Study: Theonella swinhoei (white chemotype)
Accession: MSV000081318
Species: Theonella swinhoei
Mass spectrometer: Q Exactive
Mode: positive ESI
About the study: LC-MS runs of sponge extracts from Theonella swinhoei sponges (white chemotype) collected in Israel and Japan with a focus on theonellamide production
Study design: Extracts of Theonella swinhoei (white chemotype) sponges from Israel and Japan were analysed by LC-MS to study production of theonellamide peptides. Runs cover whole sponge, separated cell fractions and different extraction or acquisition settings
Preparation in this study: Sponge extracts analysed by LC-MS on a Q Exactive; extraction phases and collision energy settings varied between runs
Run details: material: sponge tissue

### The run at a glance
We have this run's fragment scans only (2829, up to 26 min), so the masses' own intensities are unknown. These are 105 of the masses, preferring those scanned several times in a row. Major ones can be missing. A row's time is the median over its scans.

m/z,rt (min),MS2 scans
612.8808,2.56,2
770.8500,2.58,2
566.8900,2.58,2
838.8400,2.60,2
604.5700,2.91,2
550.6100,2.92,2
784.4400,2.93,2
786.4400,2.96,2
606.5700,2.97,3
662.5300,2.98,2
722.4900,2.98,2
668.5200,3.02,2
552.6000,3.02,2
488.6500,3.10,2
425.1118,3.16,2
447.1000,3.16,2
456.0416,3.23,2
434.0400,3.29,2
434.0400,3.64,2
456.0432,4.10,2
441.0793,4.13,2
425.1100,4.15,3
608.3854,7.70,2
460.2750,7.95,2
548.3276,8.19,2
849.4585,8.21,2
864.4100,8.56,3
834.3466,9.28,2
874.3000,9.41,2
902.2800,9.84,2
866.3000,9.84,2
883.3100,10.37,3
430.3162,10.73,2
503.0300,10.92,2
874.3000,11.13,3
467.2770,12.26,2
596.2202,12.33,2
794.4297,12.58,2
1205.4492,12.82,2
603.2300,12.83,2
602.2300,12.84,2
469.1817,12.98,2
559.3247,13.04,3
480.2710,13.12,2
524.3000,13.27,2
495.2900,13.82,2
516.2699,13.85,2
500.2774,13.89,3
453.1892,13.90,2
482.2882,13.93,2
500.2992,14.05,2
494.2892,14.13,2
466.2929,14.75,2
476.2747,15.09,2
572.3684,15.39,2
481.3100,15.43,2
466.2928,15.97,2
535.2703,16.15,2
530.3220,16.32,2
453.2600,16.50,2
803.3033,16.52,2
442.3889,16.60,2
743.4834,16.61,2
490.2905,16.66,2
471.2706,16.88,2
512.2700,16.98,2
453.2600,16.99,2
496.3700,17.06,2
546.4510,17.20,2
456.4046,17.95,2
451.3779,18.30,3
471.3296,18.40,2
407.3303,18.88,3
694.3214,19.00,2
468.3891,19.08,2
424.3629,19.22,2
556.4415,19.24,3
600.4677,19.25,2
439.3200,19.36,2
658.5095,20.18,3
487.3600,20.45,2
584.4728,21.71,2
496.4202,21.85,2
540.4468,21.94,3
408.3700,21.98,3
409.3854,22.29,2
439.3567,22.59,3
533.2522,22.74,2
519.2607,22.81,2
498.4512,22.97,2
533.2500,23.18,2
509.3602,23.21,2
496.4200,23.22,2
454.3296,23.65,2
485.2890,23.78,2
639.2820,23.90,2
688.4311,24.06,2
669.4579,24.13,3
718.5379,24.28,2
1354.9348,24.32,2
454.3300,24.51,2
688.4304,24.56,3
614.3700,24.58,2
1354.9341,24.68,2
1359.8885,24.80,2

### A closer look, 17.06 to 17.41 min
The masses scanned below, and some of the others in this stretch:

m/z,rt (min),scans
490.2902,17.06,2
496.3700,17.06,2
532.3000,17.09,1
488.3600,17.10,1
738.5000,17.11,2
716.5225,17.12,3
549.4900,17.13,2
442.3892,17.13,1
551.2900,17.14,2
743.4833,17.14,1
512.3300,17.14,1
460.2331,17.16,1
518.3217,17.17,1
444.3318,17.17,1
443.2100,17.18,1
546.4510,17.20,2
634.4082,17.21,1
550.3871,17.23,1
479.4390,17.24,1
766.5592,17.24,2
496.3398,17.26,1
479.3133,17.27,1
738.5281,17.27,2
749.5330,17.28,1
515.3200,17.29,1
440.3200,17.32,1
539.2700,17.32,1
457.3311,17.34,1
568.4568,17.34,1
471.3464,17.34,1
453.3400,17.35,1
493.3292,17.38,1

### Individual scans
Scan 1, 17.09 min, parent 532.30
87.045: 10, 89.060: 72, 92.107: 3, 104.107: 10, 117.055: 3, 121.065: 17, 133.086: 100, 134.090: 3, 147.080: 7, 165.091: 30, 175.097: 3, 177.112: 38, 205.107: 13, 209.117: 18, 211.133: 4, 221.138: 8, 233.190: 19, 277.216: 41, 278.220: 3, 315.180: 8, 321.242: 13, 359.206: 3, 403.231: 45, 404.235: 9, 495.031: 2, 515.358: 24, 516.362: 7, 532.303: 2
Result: Small ions: 121.065 C8H9O+, 104.107 C5H14NO+, 89.060 C4H9O2+, 87.045 C4H7O2+.

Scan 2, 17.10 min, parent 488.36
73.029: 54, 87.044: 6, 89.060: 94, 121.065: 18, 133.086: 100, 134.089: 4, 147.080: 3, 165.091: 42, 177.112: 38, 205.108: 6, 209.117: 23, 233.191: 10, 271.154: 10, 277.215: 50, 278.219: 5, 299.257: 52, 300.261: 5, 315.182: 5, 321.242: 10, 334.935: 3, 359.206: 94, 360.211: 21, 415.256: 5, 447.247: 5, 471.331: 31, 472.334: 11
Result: Small ions: 133.086 C6H13O3+, 121.065 C8H9O+, 89.060 C4H9O2+, 87.044 C4H7O2+, 73.029 C3H5O2+.

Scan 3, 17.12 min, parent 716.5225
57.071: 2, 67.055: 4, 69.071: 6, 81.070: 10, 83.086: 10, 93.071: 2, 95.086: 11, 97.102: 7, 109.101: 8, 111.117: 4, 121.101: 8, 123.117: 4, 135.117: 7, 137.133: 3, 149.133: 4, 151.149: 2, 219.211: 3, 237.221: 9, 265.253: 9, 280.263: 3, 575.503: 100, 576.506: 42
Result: Assigned product ions: 265.253 C18H33O+, 95.086 C7H11+, 83.086 C6H11+, 81.070 C6H9+. Level 3: PE 34:2 | C39H74NO8P | [M+H]+.

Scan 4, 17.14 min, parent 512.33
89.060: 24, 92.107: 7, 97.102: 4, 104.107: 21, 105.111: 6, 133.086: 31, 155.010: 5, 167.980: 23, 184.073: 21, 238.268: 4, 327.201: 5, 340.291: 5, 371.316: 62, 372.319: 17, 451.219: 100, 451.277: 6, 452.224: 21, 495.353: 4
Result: Small ions: 104.107 C5H14NO+, 89.060 C4H9O2+.

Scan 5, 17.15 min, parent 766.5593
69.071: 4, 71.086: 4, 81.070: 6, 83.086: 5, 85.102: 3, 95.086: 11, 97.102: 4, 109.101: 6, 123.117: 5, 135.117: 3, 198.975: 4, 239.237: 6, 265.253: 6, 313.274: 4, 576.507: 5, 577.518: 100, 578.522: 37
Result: Assigned product ions: 265.253 C18H33O+, 239.237 C16H31O+, 109.101 C8H13+, 95.086 C7H11+, 83.086 C6H11+, 81.070 C6H9+. Level 3: PG 34:1 | C40H77O10P | [M+NH4]+.

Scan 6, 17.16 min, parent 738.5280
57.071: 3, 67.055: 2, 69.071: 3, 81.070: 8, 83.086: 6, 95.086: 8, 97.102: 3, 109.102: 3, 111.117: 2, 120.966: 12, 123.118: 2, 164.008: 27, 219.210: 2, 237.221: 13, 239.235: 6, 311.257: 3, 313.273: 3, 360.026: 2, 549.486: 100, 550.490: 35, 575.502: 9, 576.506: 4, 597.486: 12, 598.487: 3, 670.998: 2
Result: Fragment formulas: 597.486 C32H70O7P+, 237.221 C16H29O+, 95.086 C7H11+. [M+NH4]+ of PG 32:1, C38H73O10P (rule-based lipid annotation).

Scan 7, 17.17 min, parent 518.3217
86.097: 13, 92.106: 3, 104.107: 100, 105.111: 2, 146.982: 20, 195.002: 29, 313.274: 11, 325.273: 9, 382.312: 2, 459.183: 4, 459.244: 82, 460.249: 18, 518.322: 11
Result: Fragments: 146.982 C2H5NaO4P+, 104.107 C5H14NO+, 86.097 C5H12N+. [M+Na]+ of LPC 16:0, C24H50NO7P; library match, given at the level the spectrum supports.

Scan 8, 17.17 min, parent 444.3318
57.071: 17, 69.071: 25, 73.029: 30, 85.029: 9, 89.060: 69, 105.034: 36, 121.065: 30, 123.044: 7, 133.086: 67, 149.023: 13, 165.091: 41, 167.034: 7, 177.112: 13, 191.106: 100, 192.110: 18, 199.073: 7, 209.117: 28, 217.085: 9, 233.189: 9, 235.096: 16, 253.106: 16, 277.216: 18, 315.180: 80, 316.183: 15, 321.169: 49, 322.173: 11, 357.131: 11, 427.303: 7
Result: Small ions: 133.086 C6H13O3+, 121.065 C8H9O+, 89.060 C4H9O2+, 73.029 C3H5O2+, 69.071 C5H9+.

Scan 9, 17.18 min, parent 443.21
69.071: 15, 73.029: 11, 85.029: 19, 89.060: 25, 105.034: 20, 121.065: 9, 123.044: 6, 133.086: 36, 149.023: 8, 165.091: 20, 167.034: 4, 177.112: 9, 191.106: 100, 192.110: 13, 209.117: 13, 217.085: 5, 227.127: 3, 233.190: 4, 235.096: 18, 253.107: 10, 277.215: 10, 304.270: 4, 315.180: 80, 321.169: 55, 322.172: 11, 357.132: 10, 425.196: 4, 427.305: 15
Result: Likely metal adduct ion.

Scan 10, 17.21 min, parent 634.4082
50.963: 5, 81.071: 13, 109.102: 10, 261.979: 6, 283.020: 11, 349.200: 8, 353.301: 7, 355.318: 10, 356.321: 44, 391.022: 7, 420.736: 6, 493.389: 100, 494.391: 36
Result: Small ions: 109.102 C8H13+, 81.071 C6H9+.

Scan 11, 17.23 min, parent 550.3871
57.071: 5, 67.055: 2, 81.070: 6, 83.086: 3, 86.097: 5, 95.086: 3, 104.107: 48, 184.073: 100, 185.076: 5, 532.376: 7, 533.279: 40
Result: Fragment formulas: 532.376 C28H55NO6P+, 184.073 C5H15NO4P+, 104.107 C5H14NO+. Level 3: LPC 20:1 | C28H56NO7P | [M+H]+.

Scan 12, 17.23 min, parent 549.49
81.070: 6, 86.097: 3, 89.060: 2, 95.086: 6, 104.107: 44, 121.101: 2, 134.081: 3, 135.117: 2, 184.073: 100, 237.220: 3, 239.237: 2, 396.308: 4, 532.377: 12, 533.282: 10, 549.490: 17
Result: Small ions: 104.107 C5H14NO+, 95.086 C7H11+, 81.070 C6H9+.

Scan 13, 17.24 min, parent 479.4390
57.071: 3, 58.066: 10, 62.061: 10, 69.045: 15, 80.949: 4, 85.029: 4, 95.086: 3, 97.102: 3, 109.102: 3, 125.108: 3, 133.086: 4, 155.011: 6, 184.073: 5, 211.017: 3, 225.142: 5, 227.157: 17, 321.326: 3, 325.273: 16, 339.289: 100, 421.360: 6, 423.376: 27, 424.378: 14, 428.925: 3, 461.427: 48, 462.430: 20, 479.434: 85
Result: Small ions: 69.045 C3H5N2+, 62.061 C2H8NO+, 58.066 C3H8N+.

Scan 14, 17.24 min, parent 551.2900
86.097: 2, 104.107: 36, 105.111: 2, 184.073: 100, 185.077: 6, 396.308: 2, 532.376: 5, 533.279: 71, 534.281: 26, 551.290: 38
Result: Small ions: 104.107 C5H14NO+.

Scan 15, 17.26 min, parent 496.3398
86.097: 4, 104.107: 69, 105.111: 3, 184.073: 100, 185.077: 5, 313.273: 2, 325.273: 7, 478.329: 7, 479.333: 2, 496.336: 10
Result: Fragments: 184.073 C5H15NO4P+, 104.107 C5H14NO+. Level 3: LPC 16:0 | C24H50NO7P | [M+H]+. The spectrum gives chain length, not branching or attachment site.

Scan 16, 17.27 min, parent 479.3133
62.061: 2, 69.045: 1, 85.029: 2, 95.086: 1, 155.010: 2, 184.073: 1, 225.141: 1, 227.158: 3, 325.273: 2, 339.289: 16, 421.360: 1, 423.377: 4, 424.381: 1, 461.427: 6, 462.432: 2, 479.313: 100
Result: Small ions: 85.029 C4H5O2+, 69.045 C3H5N2+, 62.061 C2H8NO+.

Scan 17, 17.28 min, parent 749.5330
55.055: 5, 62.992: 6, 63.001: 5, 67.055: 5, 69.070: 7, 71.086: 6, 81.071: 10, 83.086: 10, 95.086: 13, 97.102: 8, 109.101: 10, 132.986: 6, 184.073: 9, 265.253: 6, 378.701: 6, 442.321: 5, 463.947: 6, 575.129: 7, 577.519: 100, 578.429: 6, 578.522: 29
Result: Small ions: 109.101 C8H13+, 97.102 C7H13+, 95.086 C7H11+, 83.086 C6H11+, 81.071 C6H9+.

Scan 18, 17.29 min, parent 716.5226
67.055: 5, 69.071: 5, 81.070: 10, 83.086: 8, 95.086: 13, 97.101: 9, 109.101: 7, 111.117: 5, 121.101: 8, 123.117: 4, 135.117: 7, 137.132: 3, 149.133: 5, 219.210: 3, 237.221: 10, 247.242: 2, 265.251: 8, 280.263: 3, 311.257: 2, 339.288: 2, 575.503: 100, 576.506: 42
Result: Assigned ions: 237.221 C16H29O+, 121.101 C9H13+, 97.101 C7H13+, 95.086 C7H11+, 83.086 C6H11+, 81.070 C6H9+. Lipid: PE 34:2 (C39H74NO8P, [M+H]+).

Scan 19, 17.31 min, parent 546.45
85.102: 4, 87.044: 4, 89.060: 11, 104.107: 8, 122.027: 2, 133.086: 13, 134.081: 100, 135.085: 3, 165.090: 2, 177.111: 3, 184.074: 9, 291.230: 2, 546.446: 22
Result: Small ions: 134.081 C5H12NO3+, 104.107 C5H14NO+, 89.060 C4H9O2+.

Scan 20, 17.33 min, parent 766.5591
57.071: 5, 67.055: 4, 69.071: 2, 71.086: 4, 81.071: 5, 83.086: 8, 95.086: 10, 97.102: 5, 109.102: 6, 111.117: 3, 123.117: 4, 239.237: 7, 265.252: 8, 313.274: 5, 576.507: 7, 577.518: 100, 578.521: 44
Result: Assigned product ions: 313.274 C19H37O3+, 239.237 C16H31O+, 109.102 C8H13+, 95.086 C7H11+, 83.086 C6H11+, 81.071 C6H9+. Fragments are those of a phosphatidylglycerol (or its isomer BMP). Mass fits PG 34:1, C40H77O10P, as [M+NH4]+.

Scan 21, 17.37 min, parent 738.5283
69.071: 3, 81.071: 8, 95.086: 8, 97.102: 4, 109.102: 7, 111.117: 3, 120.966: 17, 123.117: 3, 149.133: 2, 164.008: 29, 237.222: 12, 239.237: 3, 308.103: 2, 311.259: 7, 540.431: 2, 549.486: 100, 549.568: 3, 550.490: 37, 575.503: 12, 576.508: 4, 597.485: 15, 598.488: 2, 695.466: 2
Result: Fragment formulas: 597.485 C32H70O7P+, 237.222 C16H29O+. PG 32:1, C38H73O10P, [M+NH4]+; phosphatidylglycerol (or its isomer BMP) by its class-specific fragments.

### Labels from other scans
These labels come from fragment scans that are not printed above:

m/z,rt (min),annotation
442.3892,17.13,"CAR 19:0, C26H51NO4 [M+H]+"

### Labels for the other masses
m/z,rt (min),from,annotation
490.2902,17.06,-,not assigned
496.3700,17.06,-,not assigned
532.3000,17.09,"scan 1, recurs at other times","not assigned (perhaps background, or a peak's tail)"
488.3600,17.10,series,"likely a PEG-type polymer or detergent, one of a series 44.026 Da apart in neutral mass"
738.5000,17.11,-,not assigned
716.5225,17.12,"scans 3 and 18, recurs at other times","PE 34:2, C39H74NO8P [M+H]+ (perhaps background, or a peak's tail)"
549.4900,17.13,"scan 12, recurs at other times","not assigned (perhaps background, or a peak's tail)"
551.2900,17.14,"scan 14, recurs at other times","not assigned (perhaps background, or a peak's tail)"
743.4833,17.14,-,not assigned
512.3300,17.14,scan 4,not assigned
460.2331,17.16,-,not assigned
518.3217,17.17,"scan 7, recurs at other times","putatively LPC 16:0, C24H50NO7P [M+Na]+ (perhaps background, or a peak's tail)"
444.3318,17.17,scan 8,not assigned
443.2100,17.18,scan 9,probably a metal adduct ion
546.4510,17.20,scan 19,not assigned
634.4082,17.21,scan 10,not assigned
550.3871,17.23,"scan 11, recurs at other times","LPC 20:1, C28H56NO7P [M+H]+ (perhaps background, or a peak's tail)"
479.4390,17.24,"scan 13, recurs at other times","not assigned (perhaps background, or a peak's tail)"
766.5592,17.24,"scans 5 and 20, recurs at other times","PG 34:1 or its isomer BMP, C40H77O10P [M+NH4]+ (perhaps background, or a peak's tail)"
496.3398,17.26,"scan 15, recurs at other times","LPC 16:0, C24H50NO7P [M+H]+ (perhaps background, or a peak's tail)"
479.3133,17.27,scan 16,not assigned
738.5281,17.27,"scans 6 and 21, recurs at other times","PG 32:1 or its isomer BMP, C38H73O10P [M+NH4]+ (perhaps background, or a peak's tail)"
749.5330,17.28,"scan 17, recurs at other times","not assigned (perhaps background, or a peak's tail)"
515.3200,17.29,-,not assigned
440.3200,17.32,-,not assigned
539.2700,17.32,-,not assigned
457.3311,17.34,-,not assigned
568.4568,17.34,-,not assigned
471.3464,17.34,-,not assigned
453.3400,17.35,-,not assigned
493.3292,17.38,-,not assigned